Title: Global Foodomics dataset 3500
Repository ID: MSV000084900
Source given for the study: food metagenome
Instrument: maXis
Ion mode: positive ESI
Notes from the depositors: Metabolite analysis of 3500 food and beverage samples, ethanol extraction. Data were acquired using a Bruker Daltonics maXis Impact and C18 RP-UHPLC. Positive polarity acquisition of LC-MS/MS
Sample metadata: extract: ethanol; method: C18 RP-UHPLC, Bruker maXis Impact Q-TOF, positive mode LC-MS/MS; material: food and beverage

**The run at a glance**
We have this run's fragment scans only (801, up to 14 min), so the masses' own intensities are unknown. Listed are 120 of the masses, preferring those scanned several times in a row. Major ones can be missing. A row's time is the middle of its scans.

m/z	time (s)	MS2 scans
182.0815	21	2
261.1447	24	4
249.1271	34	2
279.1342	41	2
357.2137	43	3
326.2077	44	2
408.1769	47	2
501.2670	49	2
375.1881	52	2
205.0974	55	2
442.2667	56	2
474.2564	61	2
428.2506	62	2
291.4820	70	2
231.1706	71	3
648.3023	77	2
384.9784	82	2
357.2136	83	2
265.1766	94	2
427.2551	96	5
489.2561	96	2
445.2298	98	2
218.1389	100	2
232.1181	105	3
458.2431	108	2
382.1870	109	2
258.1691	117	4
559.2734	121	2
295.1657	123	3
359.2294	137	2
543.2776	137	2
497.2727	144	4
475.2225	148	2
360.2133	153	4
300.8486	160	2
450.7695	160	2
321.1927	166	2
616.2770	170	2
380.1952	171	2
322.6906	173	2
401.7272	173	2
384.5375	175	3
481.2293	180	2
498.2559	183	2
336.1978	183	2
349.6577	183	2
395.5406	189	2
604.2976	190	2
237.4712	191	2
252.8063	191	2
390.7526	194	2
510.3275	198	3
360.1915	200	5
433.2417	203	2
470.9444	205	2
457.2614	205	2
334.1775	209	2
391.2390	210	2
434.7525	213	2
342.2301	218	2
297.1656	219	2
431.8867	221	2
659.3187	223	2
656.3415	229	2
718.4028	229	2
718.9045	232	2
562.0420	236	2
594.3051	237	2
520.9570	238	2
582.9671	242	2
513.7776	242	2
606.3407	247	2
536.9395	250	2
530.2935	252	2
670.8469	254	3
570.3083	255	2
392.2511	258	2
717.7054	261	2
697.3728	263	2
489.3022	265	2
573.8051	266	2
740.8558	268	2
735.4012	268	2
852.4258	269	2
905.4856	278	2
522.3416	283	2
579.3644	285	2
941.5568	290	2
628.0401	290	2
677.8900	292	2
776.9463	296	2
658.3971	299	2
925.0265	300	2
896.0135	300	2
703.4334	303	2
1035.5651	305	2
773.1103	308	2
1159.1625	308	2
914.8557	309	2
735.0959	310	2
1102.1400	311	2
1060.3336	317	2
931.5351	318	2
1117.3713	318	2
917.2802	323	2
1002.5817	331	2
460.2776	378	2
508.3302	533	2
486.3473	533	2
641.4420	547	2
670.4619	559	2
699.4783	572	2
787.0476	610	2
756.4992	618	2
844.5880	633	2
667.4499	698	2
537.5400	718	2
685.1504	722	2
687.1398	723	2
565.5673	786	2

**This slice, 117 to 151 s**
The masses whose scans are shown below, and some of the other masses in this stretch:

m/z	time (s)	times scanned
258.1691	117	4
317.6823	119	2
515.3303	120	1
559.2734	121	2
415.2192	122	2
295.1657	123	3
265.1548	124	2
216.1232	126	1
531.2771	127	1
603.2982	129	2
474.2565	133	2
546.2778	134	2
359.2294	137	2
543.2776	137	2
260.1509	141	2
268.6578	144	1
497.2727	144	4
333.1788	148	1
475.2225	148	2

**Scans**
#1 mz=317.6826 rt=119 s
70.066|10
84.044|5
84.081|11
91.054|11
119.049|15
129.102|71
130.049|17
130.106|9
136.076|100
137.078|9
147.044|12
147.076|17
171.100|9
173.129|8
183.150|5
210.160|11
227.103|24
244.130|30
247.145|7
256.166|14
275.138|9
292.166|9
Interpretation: By mass alone: 91.054 C7H7+, 84.081 C5H10N+. No confident formula. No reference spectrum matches.

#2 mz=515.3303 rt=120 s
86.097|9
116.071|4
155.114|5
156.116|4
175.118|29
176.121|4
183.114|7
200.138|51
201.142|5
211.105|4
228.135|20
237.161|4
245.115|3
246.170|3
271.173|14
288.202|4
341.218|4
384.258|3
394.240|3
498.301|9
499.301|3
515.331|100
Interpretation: Ion C22H43N8O6+, likely [M+H]+ of C22H42N8O6; structure open. Estimated probability 0.98.
Peak formulas, by exact mass: 86.097 = C5H12N+; 116.071 = C5H10NO2+; 175.118 = C6H15N4O2+; 183.114 = C9H15N2O2+; 228.135 = C10H18N3O3+; 237.161 = C13H21N2O2+; 271.173 = C7H23N6O5+; 288.202 = C12H26N5O3+; 341.218 = C16H29N4O4+; 384.258 = C13H34N7O6+; 394.240 = C14H32N7O6+; 498.301 = C22H40N7O6+ (NH3 lost); 499.301 = C21H39N8O6+ (CH4 lost); 515.331 = C22H43N8O6+ precursor

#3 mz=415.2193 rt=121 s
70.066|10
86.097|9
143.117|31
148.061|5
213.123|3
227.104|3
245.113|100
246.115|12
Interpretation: Ion C18H31N4O7+, likely [M+H]+ of C18H30N4O7; structure open. Estimated probability 0.99.
Peak formulas, by exact mass: 86.097 = C5H12N+; 143.117 = C7H15N2O+; 148.061 = C5H10NO4+; 245.113 = C10H17N2O5+

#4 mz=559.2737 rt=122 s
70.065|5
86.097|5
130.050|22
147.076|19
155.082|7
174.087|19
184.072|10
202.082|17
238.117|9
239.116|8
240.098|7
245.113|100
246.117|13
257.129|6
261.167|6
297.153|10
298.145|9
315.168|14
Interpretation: By mass alone: 174.087 C6H12N3O3+, 147.076 C5H11N2O3+, 130.050 C5H8NO3+, 86.097 C5H12N+, 70.065 C4H8N+. No confident formula. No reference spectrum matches.

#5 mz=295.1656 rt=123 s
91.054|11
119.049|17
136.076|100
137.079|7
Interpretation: H-Tyr-Leu-OH, CC(C)CC(NC(=O)C(N)Cc1ccc(O)cc1)C(=O)O or a close isomer (C15H22N2O4, [M+H]+). Estimated probability 0.95.
Chance of each structure for C15H22N2O4 [M+H]+: H-Tyr-Leu-OH, CC(C)CC(NC(=O)C(N)Cc1ccc(O)cc1)C(=O)O (0.41); H-Tyr-Ile-OH, CCC(C)C(NC(=O)C(N)Cc1ccc(O)cc1)C(=O)O (0.09); none of these (0.50)
Peak formulas, by exact mass: 91.054 = C7H7+; 119.049 = C8H7O+; 136.076 = C8H10NO+

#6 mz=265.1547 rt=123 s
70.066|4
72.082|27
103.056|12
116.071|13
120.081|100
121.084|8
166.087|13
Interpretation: Ion formula C14H21N2O3+; adduct and structure open. Estimated probability 1.00.
Peak formulas, by exact mass: 116.071 = C5H10NO2+; 166.087 = C9H12NO2+ (C5H9NO lost)

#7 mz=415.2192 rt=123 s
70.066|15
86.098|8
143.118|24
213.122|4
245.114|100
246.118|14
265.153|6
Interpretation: Ion C18H31N4O7+, likely [M+H]+ of C18H30N4O7; structure open. Estimated probability 0.99.
Peak formulas, by exact mass: 70.066 = C4H8N+; 143.118 = C7H15N2O+; 213.122 = C10H17N2O3+; 245.114 = C10H17N2O5+; 265.153 = C14H21N2O3+

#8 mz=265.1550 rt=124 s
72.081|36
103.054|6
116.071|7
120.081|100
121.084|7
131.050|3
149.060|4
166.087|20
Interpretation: Ion formula C14H21N2O3+; adduct and structure open. Estimated probability 1.00.
Peak formulas, by exact mass: 72.081 = C4H10N+; 103.054 = C8H7+; 116.071 = C5H10NO2+; 166.087 = C9H12NO2+ (C5H9NO lost)

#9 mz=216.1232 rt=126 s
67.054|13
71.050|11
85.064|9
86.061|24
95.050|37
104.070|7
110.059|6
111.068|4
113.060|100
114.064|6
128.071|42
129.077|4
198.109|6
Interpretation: Ion C10H18NO4+, likely [M+H]+ of C10H17NO4; structure open. Estimated probability 0.91.
Chance of each structure for C10H17NO4 [M+H]+: Fuscoatramide, CC(=CC(=O)NCCCC(=O)O)CCO (0.22); CC(=O)CCCC(=O)NCCCC(=O)O (in silico) (0.05); none of these (0.73)
Peak formulas, by exact mass: 67.054 = C5H7+; 71.050 = C4H7O+; 85.064 = C5H9O+; 86.061 = C4H8NO+; 95.050 = C6H7O+; 104.070 = C4H10NO2+; 110.059 = C6H8NO+; 113.060 = C6H9O2+; 128.071 = C6H10NO2+ (C4H8O2 lost)

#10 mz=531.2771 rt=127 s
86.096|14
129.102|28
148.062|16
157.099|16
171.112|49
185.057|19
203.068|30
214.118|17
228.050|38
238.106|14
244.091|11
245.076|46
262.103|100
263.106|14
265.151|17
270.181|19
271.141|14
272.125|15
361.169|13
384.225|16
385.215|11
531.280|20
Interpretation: By mass alone: 129.102 C6H13N2O+, 86.096 C5H12N+. No confident formula. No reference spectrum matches.

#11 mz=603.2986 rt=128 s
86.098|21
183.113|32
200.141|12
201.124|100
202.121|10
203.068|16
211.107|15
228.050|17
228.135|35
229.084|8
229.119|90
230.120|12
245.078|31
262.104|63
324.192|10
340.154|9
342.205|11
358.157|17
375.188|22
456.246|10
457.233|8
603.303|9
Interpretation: Ion C25H43N6O11+, likely [M+H]+ of C25H42N6O11; structure open. Estimated probability 0.99.
Peak formulas, by exact mass: 183.113 = C9H15N2O2+; 201.124 = C9H17N2O3+; 211.107 = C10H15N2O3+; 228.050 = C9H10NO6+; 228.135 = C10H18N3O3+; 229.084 = C10H9N6O+; 262.104 = C9H16N3O6+; 324.192 = C16H26N3O4+; 358.157 = C10H24N5O9+; 603.303 = C25H43N6O11+ precursor

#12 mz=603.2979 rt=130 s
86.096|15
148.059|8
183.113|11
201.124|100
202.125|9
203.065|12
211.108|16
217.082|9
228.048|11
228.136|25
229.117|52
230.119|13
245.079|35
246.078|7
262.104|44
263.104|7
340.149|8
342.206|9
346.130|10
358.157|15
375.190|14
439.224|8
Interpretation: Ion C25H43N6O11+, likely [M+H]+ of C25H42N6O11; structure open. Estimated probability 0.99.
Peak formulas, by exact mass: 86.096 = C5H12N+; 183.113 = C9H15N2O2+; 201.124 = C9H17N2O3+; 211.108 = C10H15N2O3+; 229.117 = C10H17N2O4+; 245.079 = C10H9N6O2+; 246.078 = C14H8N5+; 262.104 = C9H16N3O6+; 342.206 = C21H28NO3+; 358.157 = C10H24N5O9+

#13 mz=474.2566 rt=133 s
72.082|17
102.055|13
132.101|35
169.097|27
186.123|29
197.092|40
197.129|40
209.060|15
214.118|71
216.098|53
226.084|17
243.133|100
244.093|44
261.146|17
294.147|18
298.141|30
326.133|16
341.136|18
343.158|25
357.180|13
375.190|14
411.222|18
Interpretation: Ion C20H36N5O8+, likely [M+H]+ of C20H35N5O8; structure open. Estimated probability 0.98.
Chance of each structure for C20H35N5O8 [M+H]+: CC(C)CC(NC(=O)C(CCC(=O)O)NC(=O)C(CC(N)=O)NC(=O)C(N)C(C)C)C(=O)O (in silico) (0.11); CCC(C)C(NC(=O)C(CCC(=O)O)NC(=O)C(CC(N)=O)NC(=O)C(N)C(C)C)C(=O)O (in silico) (0.04); none of these (0.85)
Peak formulas, by exact mass: 72.082 = C4H10N+; 102.055 = C4H8NO2+; 132.101 = C6H14NO2+; 169.097 = C8H13N2O2+; 186.123 = C8H16N3O2+; 197.092 = C9H13N2O3+; 197.129 = C10H17N2O2+; 209.060 = C14H9O2+; 214.118 = C9H16N3O3+; 216.098 = C8H14N3O4+; 244.093 = C9H14N3O5+; 261.146 = C11H21N2O5+; 326.133 = C14H20N3O6+; 341.136 = C15H21N2O7+; 411.222 = C19H31N4O6+ (CH5NO2 lost)

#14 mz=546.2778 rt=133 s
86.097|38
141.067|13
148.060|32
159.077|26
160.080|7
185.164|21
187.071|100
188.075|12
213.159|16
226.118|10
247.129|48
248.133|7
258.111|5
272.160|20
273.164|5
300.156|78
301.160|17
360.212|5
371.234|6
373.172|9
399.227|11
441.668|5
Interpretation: Ion C23H40N5O10+, likely [M+H]+ of C23H39N5O10; structure open. Estimated probability 1.00.
Peak formulas, by exact mass: 86.097 = C5H12N+; 141.067 = C6H9N2O2+; 148.060 = C5H10NO4+; 159.077 = C6H11N2O3+; 187.071 = C7H11N2O4+; 226.118 = C10H16N3O3+; 247.129 = C10H19N2O5+; 272.160 = C12H22N3O4+; 300.156 = C13H22N3O5+; 360.212 = C16H30N3O6+; 371.234 = C22H31N2O3+; 373.172 = C15H25N4O7+

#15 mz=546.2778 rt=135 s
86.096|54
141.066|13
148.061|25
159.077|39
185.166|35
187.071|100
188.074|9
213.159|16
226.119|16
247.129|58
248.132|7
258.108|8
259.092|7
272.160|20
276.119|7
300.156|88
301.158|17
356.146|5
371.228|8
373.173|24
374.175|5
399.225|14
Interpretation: Ion C23H40N5O10+, likely [M+H]+ of C23H39N5O10; structure open. Estimated probability 0.99.
Peak formulas, by exact mass: 86.096 = C5H12N+; 141.066 = C6H9N2O2+; 159.077 = C6H11N2O3+; 185.166 = C10H21N2O+; 187.071 = C7H11N2O4+; 213.159 = C11H21N2O2+; 226.119 = C10H16N3O3+; 247.129 = C10H19N2O5+; 258.108 = C10H16N3O5+; 259.092 = C10H15N2O6+; 272.160 = C12H22N3O4+; 276.119 = C10H18N3O6+; 300.156 = C13H22N3O5+; 356.146 = C15H22N3O7+

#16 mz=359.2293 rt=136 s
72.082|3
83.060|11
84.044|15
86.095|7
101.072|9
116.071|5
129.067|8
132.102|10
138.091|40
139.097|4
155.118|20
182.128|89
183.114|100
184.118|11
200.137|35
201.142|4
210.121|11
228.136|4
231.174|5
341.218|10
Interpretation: [M+H]+ of C16H30N4O5; a weak lead is Gln-Val-Leu, CC(C)CC(NC(=O)C(NC(=O)C(N)CCC(N)=O)C(C)C)C(=O)O or something close to it. Estimated probability 0.52.
Chance of each structure for C16H30N4O5 [M+H]+: Gln-Val-Leu, CC(C)CC(NC(=O)C(NC(=O)C(N)CCC(N)=O)C(C)C)C(=O)O (0.37); Gln-Val-Ile, CCC(C)C(NC(=O)C(NC(=O)C(N)CCC(N)=O)C(C)C)C(=O)O (0.11); none of these (0.52)
Peak formulas, by exact mass: 83.060 = C4H7N2+; 84.044 = C4H6NO+; 101.072 = C4H9N2O+; 116.071 = C5H10NO2+; 132.102 = C6H14NO2+; 138.091 = C8H12NO+; 155.118 = C8H15N2O+; 182.128 = C9H16N3O+; 183.114 = C9H15N2O2+; 341.218 = C16H29N4O4+ (H2O lost)

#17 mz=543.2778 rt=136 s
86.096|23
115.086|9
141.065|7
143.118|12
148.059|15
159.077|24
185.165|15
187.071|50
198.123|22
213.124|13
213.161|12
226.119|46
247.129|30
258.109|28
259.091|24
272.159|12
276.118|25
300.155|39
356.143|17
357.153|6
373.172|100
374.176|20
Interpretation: Ion C23H39N6O9+, likely [M+H]+ of C23H38N6O9; structure open. Estimated probability 0.89.
Peak formulas, by exact mass: 86.096 = C5H12N+; 115.086 = C5H11N2O+; 143.118 = C7H15N2O+; 159.077 = C6H11N2O3+; 185.165 = C10H21N2O+; 187.071 = C7H11N2O4+; 198.123 = C9H16N3O2+; 213.124 = C10H17N2O3+; 213.161 = C11H21N2O2+; 226.119 = C10H16N3O3+; 258.109 = C10H16N3O5+; 300.155 = C13H22N3O5+; 373.172 = C15H25N4O7+

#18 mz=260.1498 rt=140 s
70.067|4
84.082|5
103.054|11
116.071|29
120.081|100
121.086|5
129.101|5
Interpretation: Tentative composition C12H22NO5+. Estimated probability 0.66. Likely class: Carboxylic acids and derivatives.
Peak formulas, by exact mass: 103.054 = C8H7+; 116.071 = C5H10NO2+

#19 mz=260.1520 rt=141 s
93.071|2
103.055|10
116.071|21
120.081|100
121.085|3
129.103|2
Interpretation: No confident formula. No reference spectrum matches.

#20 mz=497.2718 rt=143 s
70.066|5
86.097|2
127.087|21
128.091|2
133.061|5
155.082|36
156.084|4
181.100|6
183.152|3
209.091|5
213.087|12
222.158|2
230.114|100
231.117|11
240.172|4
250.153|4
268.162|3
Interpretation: [M+H]+ of C22H36N6O7; a weak lead is CCC(C)C(NC(=O)C1CCCN1C(=O)CN)C(=O)N1CCCC1C(=O)NC(CC(N)=O)C(=O)O or something close to it. Estimated probability 0.52.
Peak formulas, by exact mass: 70.066 = C4H8N+; 127.087 = C6H11N2O+; 133.061 = C4H9N2O3+; 155.082 = C7H11N2O2+; 209.091 = C10H13N2O3+; 213.087 = C9H13N2O4+; 230.114 = C9H16N3O4+

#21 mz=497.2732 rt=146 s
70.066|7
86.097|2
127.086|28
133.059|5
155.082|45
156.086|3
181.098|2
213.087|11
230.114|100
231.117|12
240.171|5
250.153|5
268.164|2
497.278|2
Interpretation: [M+H]+ of C22H36N6O7; a weak lead is CCC(C)C(NC(=O)C1CCCN1C(=O)CN)C(=O)N1CCCC1C(=O)NC(CC(N)=O)C(=O)O or something close to it. Estimated probability 0.52. Likely class: Polypeptides.
Peak formulas, by exact mass: 70.066 = C4H8N+; 127.086 = C6H11N2O+; 155.082 = C7H11N2O2+; 213.087 = C9H13N2O4+; 230.114 = C9H16N3O4+; 240.171 = C12H22N3O2+

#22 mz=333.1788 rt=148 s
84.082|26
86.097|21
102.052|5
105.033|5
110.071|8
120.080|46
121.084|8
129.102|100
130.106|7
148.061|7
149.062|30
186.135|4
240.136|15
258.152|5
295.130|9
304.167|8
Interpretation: Tentative composition C16H26N2NaO4+. Estimated probability 0.61.
Peak formulas, by exact mass: 84.082 = C5H10N+; 86.097 = C5H12N+; 105.033 = C7H5O+; 129.102 = C6H13N2O+; 148.061 = C5H10NO4+; 240.136 = C14H19NNaO+ (C2H7NO3 lost)

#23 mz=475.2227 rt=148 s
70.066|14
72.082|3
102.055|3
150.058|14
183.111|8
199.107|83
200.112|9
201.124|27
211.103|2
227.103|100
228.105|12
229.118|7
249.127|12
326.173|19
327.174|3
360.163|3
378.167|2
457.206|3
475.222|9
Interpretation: Ion C20H35N4O7S+, likely [M+H]+ of C20H34N4O7S; structure open. Estimated probability 1.00.
Chance of each structure for C20H34N4O7S [M+H]+: CSCCC(NC(=O)C(NC(=O)C(CCC(=O)O)NC(=O)C1CCCN1)C(C)C)C(=O)O (in silico) (0.23); none of these (0.77)
Peak formulas, by exact mass: 150.058 = C5H12NO2S+; 199.107 = C9H15N2O3+; 201.124 = C9H17N2O3+; 227.103 = C10H15N2O4+; 229.118 = C10H17N2O4+; 326.173 = C12H28N3O5S+; 475.222 = C20H35N4O7S+ precursor

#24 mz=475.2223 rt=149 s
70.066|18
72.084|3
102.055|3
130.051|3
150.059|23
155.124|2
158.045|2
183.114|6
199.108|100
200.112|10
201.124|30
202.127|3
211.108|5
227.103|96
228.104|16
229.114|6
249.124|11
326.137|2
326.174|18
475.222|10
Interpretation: Ion C20H35N4O7S+, likely [M+H]+ of C20H34N4O7S; structure open. Estimated probability 1.00.
Chance of each structure for C20H34N4O7S [M+H]+: CSCCC(NC(=O)C(NC(=O)C(CCC(=O)O)NC(=O)C1CCCN1)C(C)C)C(=O)O (in silico) (0.23); none of these (0.77)
Peak formulas, by exact mass: 70.066 = C4H8N+; 150.059 = C5H12NO2S+; 183.114 = C9H15N2O2+; 199.108 = C9H15N2O3+; 201.124 = C9H17N2O3+; 211.108 = C10H15N2O3+; 227.103 = C10H15N2O4+; 229.114 = C5H17N4O6+; 249.124 = C13H17N2O3+; 326.174 = C12H28N3O5S+; 475.222 = C20H35N4O7S+ precursor

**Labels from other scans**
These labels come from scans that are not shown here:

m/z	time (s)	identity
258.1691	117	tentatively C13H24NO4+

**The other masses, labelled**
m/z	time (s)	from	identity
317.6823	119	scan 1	unknown
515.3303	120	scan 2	probably C22H42N8O6 [M+H]+
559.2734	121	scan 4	unknown
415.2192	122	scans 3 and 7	probably C18H30N4O7 [M+H]+
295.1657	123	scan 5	H-Tyr-Leu-OH or an isomer, C15H22N2O4 [M+H]+
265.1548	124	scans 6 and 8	C14H21N2O3+
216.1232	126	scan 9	probably C10H17NO4 [M+H]+
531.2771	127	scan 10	unknown
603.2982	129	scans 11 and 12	probably C25H42N6O11 [M+H]+
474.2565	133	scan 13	probably C20H35N5O8 [M+H]+
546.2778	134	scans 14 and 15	probably C23H39N5O10 [M+H]+
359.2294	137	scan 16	tentatively Gln-Val-Leu or an isomer, C16H30N4O5 [M+H]+
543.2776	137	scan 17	probably C23H38N6O9 [M+H]+
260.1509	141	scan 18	tentatively C12H22NO5+
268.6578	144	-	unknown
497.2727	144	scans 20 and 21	tentatively CCC(C)C(NC(=O)C1CCCN1C(=O)CN)C(=O)N1CCCC1C(=O)NC(CC(N)=O)C(=O)O or an isomer, C22H36N6O7 [M+H]+
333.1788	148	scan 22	tentatively C16H26N2NaO4+
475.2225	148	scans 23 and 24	probably C20H34N4O7S [M+H]+